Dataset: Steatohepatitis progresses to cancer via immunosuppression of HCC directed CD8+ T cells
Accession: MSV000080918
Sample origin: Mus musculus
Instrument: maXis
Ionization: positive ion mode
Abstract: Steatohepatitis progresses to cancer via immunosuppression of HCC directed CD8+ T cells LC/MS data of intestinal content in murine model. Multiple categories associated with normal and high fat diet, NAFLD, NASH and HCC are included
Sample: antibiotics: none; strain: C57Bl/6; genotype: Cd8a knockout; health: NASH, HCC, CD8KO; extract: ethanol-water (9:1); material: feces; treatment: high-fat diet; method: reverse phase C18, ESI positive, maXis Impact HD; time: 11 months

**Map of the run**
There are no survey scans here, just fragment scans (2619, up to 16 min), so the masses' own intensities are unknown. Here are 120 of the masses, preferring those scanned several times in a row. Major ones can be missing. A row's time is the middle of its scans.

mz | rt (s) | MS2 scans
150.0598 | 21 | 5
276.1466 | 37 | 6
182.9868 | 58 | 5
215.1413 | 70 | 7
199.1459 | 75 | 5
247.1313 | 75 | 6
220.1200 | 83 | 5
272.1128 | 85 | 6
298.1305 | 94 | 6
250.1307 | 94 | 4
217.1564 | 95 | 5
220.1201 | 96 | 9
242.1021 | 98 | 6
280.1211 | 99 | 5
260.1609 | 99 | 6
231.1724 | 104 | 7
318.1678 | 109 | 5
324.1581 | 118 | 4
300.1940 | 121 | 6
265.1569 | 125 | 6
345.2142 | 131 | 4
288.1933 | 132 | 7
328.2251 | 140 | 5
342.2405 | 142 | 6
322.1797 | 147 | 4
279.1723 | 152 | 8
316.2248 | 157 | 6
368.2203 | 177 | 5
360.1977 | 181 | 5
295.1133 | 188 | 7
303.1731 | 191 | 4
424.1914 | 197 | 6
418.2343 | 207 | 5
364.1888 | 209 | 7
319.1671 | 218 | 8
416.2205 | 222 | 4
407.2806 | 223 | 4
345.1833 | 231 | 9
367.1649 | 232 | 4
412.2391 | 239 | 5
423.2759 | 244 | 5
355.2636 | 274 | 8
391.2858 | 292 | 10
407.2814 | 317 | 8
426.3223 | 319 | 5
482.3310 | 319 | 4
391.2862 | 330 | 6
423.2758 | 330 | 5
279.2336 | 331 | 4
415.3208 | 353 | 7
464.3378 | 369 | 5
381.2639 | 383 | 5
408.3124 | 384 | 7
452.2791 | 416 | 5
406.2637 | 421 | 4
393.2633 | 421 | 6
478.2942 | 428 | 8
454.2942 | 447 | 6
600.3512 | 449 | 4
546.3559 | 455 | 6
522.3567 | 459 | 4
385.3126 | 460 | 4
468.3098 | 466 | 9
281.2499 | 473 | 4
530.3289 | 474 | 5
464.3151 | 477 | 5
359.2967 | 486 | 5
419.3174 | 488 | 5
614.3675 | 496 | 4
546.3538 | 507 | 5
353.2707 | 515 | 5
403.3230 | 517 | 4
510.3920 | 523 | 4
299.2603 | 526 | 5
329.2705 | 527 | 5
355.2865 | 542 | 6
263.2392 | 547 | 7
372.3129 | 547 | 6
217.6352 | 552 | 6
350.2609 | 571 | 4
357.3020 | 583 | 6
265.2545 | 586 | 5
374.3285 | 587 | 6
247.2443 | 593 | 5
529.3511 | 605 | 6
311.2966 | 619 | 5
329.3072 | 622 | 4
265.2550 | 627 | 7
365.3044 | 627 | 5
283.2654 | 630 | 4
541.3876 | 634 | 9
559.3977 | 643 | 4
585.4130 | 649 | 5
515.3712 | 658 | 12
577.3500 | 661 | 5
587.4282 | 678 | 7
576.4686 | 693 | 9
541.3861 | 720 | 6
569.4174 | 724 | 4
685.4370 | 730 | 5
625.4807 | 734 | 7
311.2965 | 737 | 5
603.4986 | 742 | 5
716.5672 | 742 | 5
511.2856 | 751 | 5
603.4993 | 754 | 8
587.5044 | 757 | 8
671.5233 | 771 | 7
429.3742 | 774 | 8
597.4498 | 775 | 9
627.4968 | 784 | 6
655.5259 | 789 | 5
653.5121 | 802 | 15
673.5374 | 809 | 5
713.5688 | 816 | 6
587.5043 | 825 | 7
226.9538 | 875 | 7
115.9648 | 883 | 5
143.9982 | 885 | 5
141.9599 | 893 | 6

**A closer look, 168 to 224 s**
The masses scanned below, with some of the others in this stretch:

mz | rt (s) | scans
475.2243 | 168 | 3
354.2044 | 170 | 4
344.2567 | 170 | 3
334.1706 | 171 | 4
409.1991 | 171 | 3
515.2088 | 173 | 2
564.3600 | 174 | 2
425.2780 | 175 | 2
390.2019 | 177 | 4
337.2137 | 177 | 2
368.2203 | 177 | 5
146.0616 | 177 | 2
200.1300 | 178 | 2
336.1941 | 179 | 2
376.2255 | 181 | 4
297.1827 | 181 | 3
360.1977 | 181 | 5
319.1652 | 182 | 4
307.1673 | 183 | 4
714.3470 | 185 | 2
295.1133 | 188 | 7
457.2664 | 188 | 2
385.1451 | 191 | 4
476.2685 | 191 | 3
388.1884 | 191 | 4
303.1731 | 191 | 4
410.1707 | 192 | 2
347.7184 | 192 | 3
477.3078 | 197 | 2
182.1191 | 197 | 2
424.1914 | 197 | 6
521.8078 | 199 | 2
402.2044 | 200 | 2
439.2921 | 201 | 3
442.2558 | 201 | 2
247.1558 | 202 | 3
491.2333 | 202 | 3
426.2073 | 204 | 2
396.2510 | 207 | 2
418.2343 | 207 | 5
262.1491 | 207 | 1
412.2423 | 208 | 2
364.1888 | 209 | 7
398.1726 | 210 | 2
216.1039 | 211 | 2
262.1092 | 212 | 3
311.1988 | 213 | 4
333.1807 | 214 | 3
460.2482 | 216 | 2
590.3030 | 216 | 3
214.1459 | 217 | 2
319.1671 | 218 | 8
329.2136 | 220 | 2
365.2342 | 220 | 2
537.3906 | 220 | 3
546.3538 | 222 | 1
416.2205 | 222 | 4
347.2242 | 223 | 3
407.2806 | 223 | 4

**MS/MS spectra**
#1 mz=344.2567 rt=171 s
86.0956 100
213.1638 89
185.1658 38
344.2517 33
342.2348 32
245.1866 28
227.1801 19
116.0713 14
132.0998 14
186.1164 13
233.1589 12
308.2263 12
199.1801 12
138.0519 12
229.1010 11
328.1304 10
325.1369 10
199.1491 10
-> C17H34N3O4+; most likely C17H33N3O4 as [M+H]+. No structure assigned. This scan alone may not settle the call.
Assigned peaks:
  86.0956 C5H12N+
  116.0713 C5H10NO2+
  185.1658 C10H21N2O+
  199.1491 C15H19+
  199.1801 C11H23N2O+
  213.1638 C16H21+
  245.1866 C12H25N2O3+
Ranked candidates for C17H33N3O4 [M+H]+:
  Ile-Val-Ile, CCC(C)C(N)C(=O)NC(C(=O)NC(C(=O)O)C(C)CC)C(C)C (0.15)
  Leu-Val-Ile, CCC(C)C(NC(=O)C(NC(=O)C(N)CC(C)C)C(C)C)C(=O)O (0.06)
  Leu-Val-Leu, CC(C)CC(N)C(=O)NC(C(=O)NC(CC(C)C)C(=O)O)C(C)C (0.04)
  Val-Ile-Ile, CCC(C)C(NC(=O)C(NC(=O)C(N)C(C)C)C(C)CC)C(=O)O (0.04)
  Ile-Val-Leu, CCC(C)C(N)C(=O)NC(C(=O)NC(CC(C)C)C(=O)O)C(C)C (0.04)
  something else (0.67)

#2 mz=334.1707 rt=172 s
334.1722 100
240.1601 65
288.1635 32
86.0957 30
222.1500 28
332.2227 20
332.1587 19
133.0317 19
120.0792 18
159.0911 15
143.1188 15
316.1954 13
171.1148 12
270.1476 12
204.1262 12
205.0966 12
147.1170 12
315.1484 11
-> C15H28NO5S+; most likely C15H27NO5S as [M+H]+. No structure assigned. Class: Carboxylic acids and derivatives. This scan alone may not settle the call.
Assigned peaks:
  86.0957 C5H12N+
  133.0317 C5H9O2S+
  147.1170 C11H15+
  222.1500 C13H20NO2+
  240.1601 C13H22NO3+
  288.1635 C14H26NO3S+
  334.1722 C15H28NO5S+ precursor
Ranked candidates for C15H27NO5S [M+H]+:
  CSCCC(NC(=O)CCCCCCCCC(=O)O)C(=O)O (in silico) (0.13)
  something else (0.87)

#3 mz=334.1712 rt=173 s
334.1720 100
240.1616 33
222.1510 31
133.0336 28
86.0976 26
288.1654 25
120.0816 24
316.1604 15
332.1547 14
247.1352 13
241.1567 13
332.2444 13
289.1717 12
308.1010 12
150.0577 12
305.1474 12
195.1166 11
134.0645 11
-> C15H28NO5S+; most likely C15H27NO5S as [M+H]+. No structure assigned. Class: Carboxylic acids and derivatives. This scan alone may not settle the call.
Assigned peaks:
  86.0976 C5H12N+
  120.0816 C8H10N+
  133.0336 C5H9O2S+
  134.0645 C5H12NOS+
  150.0577 C5H12NO2S+
  222.1510 C13H20NO2+
  240.1616 C13H22NO3+
  288.1654 C14H26NO3S+
  316.1604 C15H26NO4S+
  334.1720 C15H28NO5S+ precursor
Ranked candidates for C15H27NO5S [M+H]+:
  CSCCC(NC(=O)CCCCCCCCC(=O)O)C(=O)O (in silico) (0.13)
  something else (0.87)

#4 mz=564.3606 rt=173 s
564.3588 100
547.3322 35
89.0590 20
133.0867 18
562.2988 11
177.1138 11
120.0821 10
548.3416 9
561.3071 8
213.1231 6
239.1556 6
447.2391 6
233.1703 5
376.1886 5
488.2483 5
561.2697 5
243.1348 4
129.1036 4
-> Ion formula probably C24H54NO13+.
Assigned peaks:
  89.0590 C4H9O2+
  133.0867 C6H13O3+
  177.1138 C8H17O4+
  547.3322 C24H51O13+
  564.3588 C24H54NO13+ precursor

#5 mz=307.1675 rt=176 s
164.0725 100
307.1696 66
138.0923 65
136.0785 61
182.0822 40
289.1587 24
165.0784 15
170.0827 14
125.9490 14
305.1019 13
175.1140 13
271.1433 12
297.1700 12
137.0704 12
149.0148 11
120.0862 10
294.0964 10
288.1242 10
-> Ion formula probably C16H23N2O4+.
Assigned peaks:
  137.0704 C7H9N2O+
  138.0923 C8H12NO+
  164.0725 C9H10NO2+
  170.0827 C8H12NO3+
  175.1140 C12H15O+
  182.0822 C9H12NO3+
  271.1433 C16H19N2O2+
  289.1587 C16H21N2O3+
  307.1696 C16H23N2O4+ precursor

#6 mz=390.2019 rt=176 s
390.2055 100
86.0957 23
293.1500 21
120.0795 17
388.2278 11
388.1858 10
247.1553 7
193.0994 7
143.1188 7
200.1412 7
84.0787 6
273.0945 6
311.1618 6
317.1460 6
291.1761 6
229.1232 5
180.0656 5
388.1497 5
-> Fragments with one fitting formula: 86.0957 C5H12N+. Often a marker: 86.0957 (leucine or isoleucine immonium); isomers are possible.

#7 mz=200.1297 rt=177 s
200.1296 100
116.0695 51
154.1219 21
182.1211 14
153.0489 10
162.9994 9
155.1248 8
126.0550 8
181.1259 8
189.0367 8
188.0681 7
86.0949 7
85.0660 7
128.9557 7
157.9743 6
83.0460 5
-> C10H18NO3+; most likely C10H17NO3 as [M+H]+. No structure assigned.

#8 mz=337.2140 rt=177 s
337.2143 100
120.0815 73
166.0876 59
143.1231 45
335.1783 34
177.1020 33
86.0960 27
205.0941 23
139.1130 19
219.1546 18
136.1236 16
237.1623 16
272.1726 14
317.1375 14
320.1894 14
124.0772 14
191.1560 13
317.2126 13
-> Ion formula probably C18H29N2O4+.
Assigned peaks:
  86.0960 C5H12N+
  120.0815 C8H10N+
  124.0772 C7H10NO+
  139.1130 C9H15O+
  166.0876 C9H12NO2+
  177.1020 C10H13N2O+
  191.1560 C12H19N2+
  237.1623 C13H21N2O2+
  320.1894 C18H26NO4+
  337.2143 C18H29N2O4+ precursor
Ranked candidates for C18H25NO4 [M+NH4]+:
  Asperumine, CC=C(C)C(=O)OCC1=CCN2CCC(OC(=O)C(C)=CC)C12 (0.08)
  CC(C)=CC(=O)OCC1=CCN2CCC(OC(=O)C=C(C)C)C12 (0.04)
  something else (0.88)

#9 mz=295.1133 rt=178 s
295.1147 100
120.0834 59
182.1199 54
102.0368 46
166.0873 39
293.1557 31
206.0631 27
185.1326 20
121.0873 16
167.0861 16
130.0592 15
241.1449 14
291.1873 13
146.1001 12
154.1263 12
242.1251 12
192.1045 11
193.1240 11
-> C14H19N2O3S+; most likely C14H18N2O3S as [M+H]+. No structure assigned. This scan alone may not settle the call.
Assigned peaks:
  102.0368 C4H8NS+
  120.0834 C5H14NS+
  166.0873 C9H12NO2+
  182.1199 C10H16NO2+
  193.1240 C12H17O2+
  206.0631 C11H12NOS+
  295.1147 C14H19N2O3S+ precursor

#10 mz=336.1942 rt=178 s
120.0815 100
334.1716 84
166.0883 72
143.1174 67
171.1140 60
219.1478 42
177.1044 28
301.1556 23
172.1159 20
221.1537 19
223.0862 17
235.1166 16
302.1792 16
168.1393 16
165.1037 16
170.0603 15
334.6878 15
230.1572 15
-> C17H26N3O4+; most likely C17H25N3O4 as [M+H]+. No structure assigned. This scan alone may not settle the call.
Assigned peaks:
  120.0815 C8H10N+
  143.1174 C7H15N2O+
  165.1037 C9H13N2O+
  166.0883 C9H12NO2+
  168.1393 C10H18NO+
  170.0603 C11H8NO+
  171.1140 C8H15N2O2+
  177.1044 C10H13N2O+
  221.1537 C14H21O2+
  223.0862 C14H11N2O+
  230.1572 C15H20NO+
  301.1556 C17H21N2O3+

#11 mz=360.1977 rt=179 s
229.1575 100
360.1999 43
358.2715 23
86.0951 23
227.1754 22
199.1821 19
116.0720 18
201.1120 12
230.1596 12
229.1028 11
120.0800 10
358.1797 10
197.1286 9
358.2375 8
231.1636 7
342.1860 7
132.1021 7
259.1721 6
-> C16H30N3O4S+; most likely C16H29N3O4S as [M+H]+. No structure assigned.
Assigned peaks:
  116.0720 C5H10NO2+
  120.0800 C8H10N+
  132.1021 C6H14NO2+
  197.1286 C10H17N2O2+
  199.1821 C11H23N2O+
  227.1754 C12H23N2O2+
  229.1028 C10H17N2O2S+
  229.1575 C11H21N2O3+
  342.1860 C16H28N3O3S+
  360.1999 C16H30N3O4S+ precursor
Ranked candidates for C16H29N3O4S [M+H]+:
  Met-Pro-Ile, CCC(C)C(NC(=O)C1CCCN1C(=O)C(N)CCSC)C(=O)O (0.15)
  Met-Pro-Leu, CSCCC(N)C(=O)N1CCCC1C(=O)NC(CC(C)C)C(=O)O (0.05)
  something else (0.80)

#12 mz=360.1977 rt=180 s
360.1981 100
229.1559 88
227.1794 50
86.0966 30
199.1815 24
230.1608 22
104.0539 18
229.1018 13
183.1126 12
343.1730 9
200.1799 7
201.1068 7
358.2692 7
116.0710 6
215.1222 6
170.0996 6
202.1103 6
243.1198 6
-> C16H30N3O4S+; most likely C16H29N3O4S as [M+H]+. No structure assigned.
Assigned peaks:
  86.0966 C5H12N+
  104.0539 C4H10NS+
  116.0710 C5H10NO2+
  170.0996 C9H16NS+
  183.1126 C9H15N2O2+
  199.1815 C11H23N2O+
  201.1068 C9H17N2OS+
  202.1103 C9H16NO4+
  215.1222 C10H19N2OS+
  229.1018 C10H17N2O2S+
  229.1559 C11H21N2O3+
  243.1198 C11H19N2O2S+
  343.1730 C16H27N2O4S+
  360.1981 C16H30N3O4S+ precursor
Ranked candidates for C16H29N3O4S [M+H]+:
  Met-Pro-Ile, CCC(C)C(NC(=O)C1CCCN1C(=O)C(N)CCSC)C(=O)O (0.15)
  Met-Pro-Leu, CSCCC(N)C(=O)N1CCCC1C(=O)NC(CC(C)C)C(=O)O (0.05)
  something else (0.80)

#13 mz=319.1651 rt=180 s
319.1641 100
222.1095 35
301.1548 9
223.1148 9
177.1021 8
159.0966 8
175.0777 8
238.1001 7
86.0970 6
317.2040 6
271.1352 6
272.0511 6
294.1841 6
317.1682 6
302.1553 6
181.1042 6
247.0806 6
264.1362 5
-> Ion formula probably C17H23N2O4+. This scan alone may not settle the call.

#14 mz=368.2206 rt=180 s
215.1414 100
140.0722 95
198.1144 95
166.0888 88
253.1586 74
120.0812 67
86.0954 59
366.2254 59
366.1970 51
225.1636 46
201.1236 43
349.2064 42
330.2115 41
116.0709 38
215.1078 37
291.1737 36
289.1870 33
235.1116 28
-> C18H30N3O5+; most likely C18H29N3O5 as [M+H]+. No structure assigned. This scan alone may not settle the call.
Assigned peaks:
  86.0954 C5H12N+
  116.0709 C5H10NO2+
  120.0812 C8H10N+
  140.0722 C7H10NO2+
  198.1144 C10H16NO3+
  201.1236 C9H17N2O3+
  215.1414 C10H19N2O3+
  225.1636 C17H21+
  291.1737 C16H23N2O3+

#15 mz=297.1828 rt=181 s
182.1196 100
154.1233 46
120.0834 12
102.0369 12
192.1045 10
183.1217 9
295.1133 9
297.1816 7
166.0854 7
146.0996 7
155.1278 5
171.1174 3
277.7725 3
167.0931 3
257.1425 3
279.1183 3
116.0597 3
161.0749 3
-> C15H25N2O4+; most likely C15H24N2O4 as [M+H]+. No structure assigned. This scan alone may not settle the call.
Assigned peaks:
  154.1233 C9H16NO+
  182.1196 C10H16NO2+
  192.1045 C11H14NO2+
  297.1816 C15H25N2O4+ precursor

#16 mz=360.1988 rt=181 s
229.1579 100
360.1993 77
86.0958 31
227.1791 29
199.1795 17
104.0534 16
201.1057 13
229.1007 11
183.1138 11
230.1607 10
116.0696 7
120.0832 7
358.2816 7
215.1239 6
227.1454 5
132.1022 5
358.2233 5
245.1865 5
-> Ion formula probably C16H30N3O4S+.
Assigned peaks:
  86.0958 C5H12N+
  104.0534 C4H10NS+
  120.0832 C5H14NS+
  132.1022 C6H14NO2+
  183.1138 C9H15N2O2+
  201.1057 C9H17N2OS+
  215.1239 C10H19N2OS+
  229.1007 C10H17N2O2S+
  245.1865 C12H25N2O3+
  360.1993 C16H30N3O4S+ precursor
Ranked candidates for C16H29N3O4S [M+H]+:
  Met-Pro-Ile, CCC(C)C(NC(=O)C1CCCN1C(=O)C(N)CCSC)C(=O)O (0.06)
  Met-Pro-Leu, CSCCC(N)C(=O)N1CCCC1C(=O)NC(CC(C)C)C(=O)O (0.04)
  something else (0.90)

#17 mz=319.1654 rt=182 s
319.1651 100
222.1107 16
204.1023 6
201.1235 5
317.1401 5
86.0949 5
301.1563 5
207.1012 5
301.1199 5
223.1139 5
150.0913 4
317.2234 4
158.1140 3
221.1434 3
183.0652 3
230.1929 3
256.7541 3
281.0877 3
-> Appears at about the same time as scan 15, and together they fit one molecule, C15H24N2O4, as [M+H]+ there and [M+Na]+ here. From this scan alone: Ion formula probably C17H23N2O4+. This scan alone may not settle the call.

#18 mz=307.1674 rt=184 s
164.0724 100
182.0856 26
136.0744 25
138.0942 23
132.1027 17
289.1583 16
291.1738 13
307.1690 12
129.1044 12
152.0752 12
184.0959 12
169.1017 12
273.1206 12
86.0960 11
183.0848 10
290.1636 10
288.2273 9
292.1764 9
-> C16H23N2O4+; most likely C16H22N2O4 as [M+H]+. No structure assigned. This scan alone may not settle the call.
Assigned peaks:
  86.0960 C5H12N+
  129.1044 C6H13N2O+
  132.1027 C6H14NO2+
  164.0724 C9H10NO2+
  169.1017 C13H13+
  289.1583 C16H21N2O3+
  307.1690 C16H23N2O4+ precursor

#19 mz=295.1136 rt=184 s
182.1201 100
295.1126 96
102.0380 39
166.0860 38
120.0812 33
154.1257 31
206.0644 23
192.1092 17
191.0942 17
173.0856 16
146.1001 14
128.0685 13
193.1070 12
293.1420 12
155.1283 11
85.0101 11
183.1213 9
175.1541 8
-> Ion formula probably C14H19N2O3S+. This scan alone may not settle the call.
Assigned peaks:
  85.0101 C4H5S+
  102.0380 C4H8NS+
  120.0812 C8H10N+
  166.0860 C9H12NO2+
  182.1201 C10H16NO2+
  193.1070 C12H17S+
  206.0644 C11H12NOS+
  295.1126 C14H19N2O3S+ precursor

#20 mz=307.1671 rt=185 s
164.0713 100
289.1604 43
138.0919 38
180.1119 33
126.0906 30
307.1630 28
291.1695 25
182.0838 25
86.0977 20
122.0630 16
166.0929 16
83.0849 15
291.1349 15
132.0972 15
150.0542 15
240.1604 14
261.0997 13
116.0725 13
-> C16H23N2O4+; most likely C16H22N2O4 as [M+H]+. No structure assigned. This scan alone may not settle the call.
Assigned peaks:
  83.0849 C6H11+
  86.0977 C5H12N+
  116.0725 C5H10NO2+
  126.0906 C7H12NO+
  138.0919 C8H12NO+
  164.0713 C9H10NO2+
  182.0838 C9H12NO3+
  240.1604 C13H22NO3+
  291.1349 C15H19N2O4+

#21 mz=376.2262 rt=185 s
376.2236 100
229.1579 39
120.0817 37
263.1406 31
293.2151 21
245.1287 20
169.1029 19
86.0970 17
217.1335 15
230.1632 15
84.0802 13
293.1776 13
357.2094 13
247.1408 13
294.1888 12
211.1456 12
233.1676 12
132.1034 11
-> C20H30N3O4+; most likely C20H29N3O4 as [M+H]+. No structure assigned. This scan alone may not settle the call.
Assigned peaks:
  84.0802 C5H10N+
  86.0970 C5H12N+
  120.0817 C8H10N+
  132.1034 C6H14NO2+
  169.1029 C13H13+
  211.1456 C11H19N2O2+
  217.1335 C13H17N2O+
  233.1676 C14H21N2O+
  245.1287 C14H17N2O2+
  263.1406 C14H19N2O3+
  293.1776 C17H25O4+
  293.2151 C18H29O3+
  376.2236 C20H30N3O4+ precursor
Ranked candidates for C20H29N3O4 [M+H]+:
  Ile-Phe-Pro, CCC(C)C(N)C(=O)NC(Cc1ccccc1)C(=O)N1CCCC1C(=O)O (0.10)
  Leu-Phe-Pro, CC(C)CC(N)C(=O)NC(Cc1ccccc1)C(=O)N1CCCC1C(=O)O (0.10)
  Phe-Leu-Pro, CC(C)CC(NC(=O)C(N)Cc1ccccc1)C(=O)N1CCCC1C(=O)O (0.07)
  Phe-Ile-Pro, CCC(C)C(NC(=O)C(N)Cc1ccccc1)C(=O)N1CCCC1C(=O)O (0.06)
  Phe-Pro-Ile, CCC(C)C(NC(=O)C1CCCN1C(=O)C(N)Cc1ccccc1)C(=O)O (0.05)
  something else (0.62)

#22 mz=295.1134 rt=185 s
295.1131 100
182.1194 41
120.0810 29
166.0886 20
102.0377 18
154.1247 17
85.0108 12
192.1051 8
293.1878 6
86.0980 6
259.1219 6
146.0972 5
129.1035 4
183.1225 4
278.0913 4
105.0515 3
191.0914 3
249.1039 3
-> C14H19N2O3S+; most likely C14H18N2O3S as [M+H]+. No structure assigned. Class: Carboxylic acids and derivatives.
Assigned peaks:
  85.0108 C4H5S+
  86.0980 C5H12N+
  102.0377 C4H8NS+
  120.0810 C8H10N+
  129.1035 C6H13N2O+
  146.0972 C10H12N+
  154.1247 C9H16NO+
  166.0886 C9H12NO2+
  182.1194 C10H16NO2+
  191.0914 C12H15S+
  295.1131 C14H19N2O3S+ precursor
Ranked candidates for C14H18N2O3S [M+H]+:
  CC1NC(C(=O)NC(Cc2ccccc2)C(=O)O)CS1 (0.47)
  something else (0.53)

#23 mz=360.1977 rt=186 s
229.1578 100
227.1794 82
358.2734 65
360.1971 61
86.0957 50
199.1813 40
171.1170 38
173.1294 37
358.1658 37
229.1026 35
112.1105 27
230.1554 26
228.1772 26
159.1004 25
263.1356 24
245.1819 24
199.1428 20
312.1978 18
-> Ion formula probably C16H30N3O4S+. This scan alone may not settle the call.
Assigned peaks:
  86.0957 C5H12N+
  171.1170 C13H15+
  173.1294 C8H17N2O2+
  199.1813 C11H23N2O+
  228.1772 C13H26NS+
  229.1026 C10H17N2O2S+
  230.1554 C15H20NO+
  360.1971 C16H30N3O4S+ precursor

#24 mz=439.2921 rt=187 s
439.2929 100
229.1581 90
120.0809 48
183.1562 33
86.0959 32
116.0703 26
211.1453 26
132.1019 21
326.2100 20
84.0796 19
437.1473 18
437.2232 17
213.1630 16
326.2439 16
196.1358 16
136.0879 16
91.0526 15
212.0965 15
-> C22H39N4O5+; most likely C22H38N4O5 as [M+H]+. No structure assigned. Class: Polypeptides. This scan alone may not settle the call.
Assigned peaks:
  86.0959 C5H12N+
  116.0703 C5H10NO2+
  120.0809 C8H10N+
  132.1019 C6H14NO2+
  136.0879 C7H10N3+
  196.1358 C11H18NO2+
  211.1453 C11H19N2O2+
  213.1630 C16H21+
  326.2100 C16H28N3O4+
  326.2439 C17H32N3O3+
  439.2929 C22H39N4O5+ precursor
Ranked candidates for C22H38N4O5 [M+H]+:
  CCC(C)C(N)C(=O)N1CCCC1C(=O)NC(CC(C)C)C(=O)N1CCCC1C(=O)O (in silico) (0.06)
  CC(C)CC(N)C(=O)N1CCCC1C(=O)NC(CC(C)C)C(=O)N1CCCC1C(=O)O (in silico) (0.06)
  CCC(C)C(NC(=O)C1CCCN1C(=O)C(N)CC(C)C)C(=O)N1CCCC1C(=O)O (in silico) (0.04)
  something else (0.84)

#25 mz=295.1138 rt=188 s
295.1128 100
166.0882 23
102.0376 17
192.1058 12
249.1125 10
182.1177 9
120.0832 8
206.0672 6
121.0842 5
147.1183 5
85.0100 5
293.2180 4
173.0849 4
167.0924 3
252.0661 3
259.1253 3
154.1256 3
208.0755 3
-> C14H19N2O3S+; most likely C14H18N2O3S as [M+H]+. No structure assigned. Class: Carboxylic acids and derivatives.
Assigned peaks:
  85.0100 C4H5S+
  102.0376 C4H8NS+
  147.1183 C11H15+
  166.0882 C9H12NO2+
  182.1177 C10H16NO2+
  208.0755 C14H10NO+
  295.1128 C14H19N2O3S+ precursor
Ranked candidates for C14H18N2O3S [M+H]+:
  CC1NC(C(=O)NC(Cc2ccccc2)C(=O)O)CS1 (0.47)
  something else (0.53)

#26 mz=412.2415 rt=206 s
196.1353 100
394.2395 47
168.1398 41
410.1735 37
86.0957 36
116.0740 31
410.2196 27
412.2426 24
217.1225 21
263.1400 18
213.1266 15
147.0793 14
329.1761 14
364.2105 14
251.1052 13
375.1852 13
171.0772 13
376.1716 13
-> Ion formula probably C20H34N3O6+. This scan alone may not settle the call.
Assigned peaks:
  86.0957 C5H12N+
  168.1398 C10H18NO+
  171.0772 C7H11N2O3+
  196.1353 C11H18NO2+
  217.1225 C14H17O2+
  251.1052 C12H15N2O4+
  263.1400 C14H19N2O3+
  394.2395 C20H32N3O5+
  412.2426 C20H34N3O6+ precursor

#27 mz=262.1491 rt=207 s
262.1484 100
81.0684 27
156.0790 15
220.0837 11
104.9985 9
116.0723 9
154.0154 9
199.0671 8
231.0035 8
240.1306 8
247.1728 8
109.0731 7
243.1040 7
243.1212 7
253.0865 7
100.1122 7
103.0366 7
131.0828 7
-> Fragments with one fitting formula: 116.0723 C5H10NO2+, 100.1122 C6H14N+.

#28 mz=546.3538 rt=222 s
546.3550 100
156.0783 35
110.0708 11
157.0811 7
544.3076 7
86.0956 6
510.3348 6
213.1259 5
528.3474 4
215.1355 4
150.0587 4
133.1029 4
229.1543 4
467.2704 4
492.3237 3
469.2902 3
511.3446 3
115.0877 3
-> Ion formula C30H48N3O6+; adduct and structure open.
Assigned peaks:
  86.0956 C5H12N+
  110.0708 C5H8N3+
  115.0877 C5H11N2O+
  133.1029 C10H13+
  156.0783 C6H10N3O2+
  213.1259 C10H17N2O3+
  229.1543 C11H21N2O3+
  492.3237 C30H42N3O3+
  510.3348 C30H44N3O4+
  528.3474 C30H46N3O5+
  546.3550 C30H48N3O6+ precursor

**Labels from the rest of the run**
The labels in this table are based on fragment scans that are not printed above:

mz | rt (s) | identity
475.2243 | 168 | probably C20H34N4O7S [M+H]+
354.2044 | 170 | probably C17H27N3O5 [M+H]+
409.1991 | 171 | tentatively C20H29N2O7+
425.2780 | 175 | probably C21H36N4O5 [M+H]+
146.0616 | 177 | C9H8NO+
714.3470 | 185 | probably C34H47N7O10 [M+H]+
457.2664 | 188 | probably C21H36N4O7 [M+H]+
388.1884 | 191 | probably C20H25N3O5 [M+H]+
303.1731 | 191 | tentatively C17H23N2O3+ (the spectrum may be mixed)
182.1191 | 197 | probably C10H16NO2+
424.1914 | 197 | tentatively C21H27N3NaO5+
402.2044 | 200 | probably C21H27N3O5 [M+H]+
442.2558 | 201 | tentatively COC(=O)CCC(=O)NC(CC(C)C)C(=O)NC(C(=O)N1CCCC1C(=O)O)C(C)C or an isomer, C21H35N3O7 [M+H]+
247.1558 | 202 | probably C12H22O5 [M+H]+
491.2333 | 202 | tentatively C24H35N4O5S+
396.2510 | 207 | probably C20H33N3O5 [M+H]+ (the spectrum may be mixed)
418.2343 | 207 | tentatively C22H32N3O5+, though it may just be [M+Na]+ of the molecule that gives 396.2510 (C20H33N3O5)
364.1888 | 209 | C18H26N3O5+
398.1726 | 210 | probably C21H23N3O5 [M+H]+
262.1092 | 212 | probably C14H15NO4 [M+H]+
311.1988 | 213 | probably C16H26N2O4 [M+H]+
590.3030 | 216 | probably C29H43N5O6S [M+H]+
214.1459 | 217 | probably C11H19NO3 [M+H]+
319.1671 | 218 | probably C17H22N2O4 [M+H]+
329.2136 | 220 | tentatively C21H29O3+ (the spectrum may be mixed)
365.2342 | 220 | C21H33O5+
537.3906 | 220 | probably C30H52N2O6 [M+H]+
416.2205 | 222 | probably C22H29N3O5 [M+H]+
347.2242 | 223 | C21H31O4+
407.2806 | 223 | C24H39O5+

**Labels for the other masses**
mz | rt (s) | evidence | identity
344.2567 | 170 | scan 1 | probably C17H33N3O4 [M+H]+
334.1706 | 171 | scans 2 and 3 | probably C15H27NO5S [M+H]+
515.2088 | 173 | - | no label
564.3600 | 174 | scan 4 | tentatively C24H54NO13+
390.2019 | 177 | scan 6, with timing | probably [M+Na]+ of the molecule that gives 368.2203 (C18H29N3O5)
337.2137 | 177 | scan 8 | tentatively C18H29N2O4+
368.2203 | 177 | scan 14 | probably C18H29N3O5 [M+H]+
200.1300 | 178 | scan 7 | probably C10H17NO3 [M+H]+
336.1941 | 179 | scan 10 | probably C17H25N3O4 [M+H]+
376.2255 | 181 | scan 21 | probably C20H29N3O4 [M+H]+
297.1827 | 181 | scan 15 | probably C15H24N2O4 [M+H]+
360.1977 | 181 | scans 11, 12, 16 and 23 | probably C16H29N3O4S [M+H]+
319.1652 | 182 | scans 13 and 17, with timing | tentatively C17H23N2O4+, though it may just be [M+Na]+ of the molecule that gives 297.1827 (C15H24N2O4)
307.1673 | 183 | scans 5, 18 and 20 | probably C16H22N2O4 [M+H]+
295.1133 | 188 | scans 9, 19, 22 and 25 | probably C14H18N2O3S [M+H]+
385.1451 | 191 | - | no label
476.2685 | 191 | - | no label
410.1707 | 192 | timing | probably [M+Na]+ of the molecule that gives 388.1884 (C20H25N3O5)
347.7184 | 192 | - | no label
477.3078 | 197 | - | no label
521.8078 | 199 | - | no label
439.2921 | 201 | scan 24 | probably C22H38N4O5 [M+H]+
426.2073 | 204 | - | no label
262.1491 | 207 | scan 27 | no label
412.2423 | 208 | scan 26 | tentatively C20H34N3O6+
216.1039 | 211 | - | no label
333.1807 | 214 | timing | probably [M+Na]+ of the molecule that gives 311.1988 (C16H26N2O4)
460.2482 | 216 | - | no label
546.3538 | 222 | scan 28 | C30H48N3O6+

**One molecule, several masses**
- At 177 s, 2 masses probably come from one molecule, C18H29N3O5: 368.2203 [M+H]+ and 390.2019 [M+Na]+.
- At 191 s, 2 masses probably come from one molecule, C20H25N3O5: 388.1884 [M+H]+ and 410.1707 [M+Na]+.
- At 213 s, 2 masses probably come from one molecule, C16H26N2O4: 311.1988 [M+H]+ and 333.1807 [M+Na]+.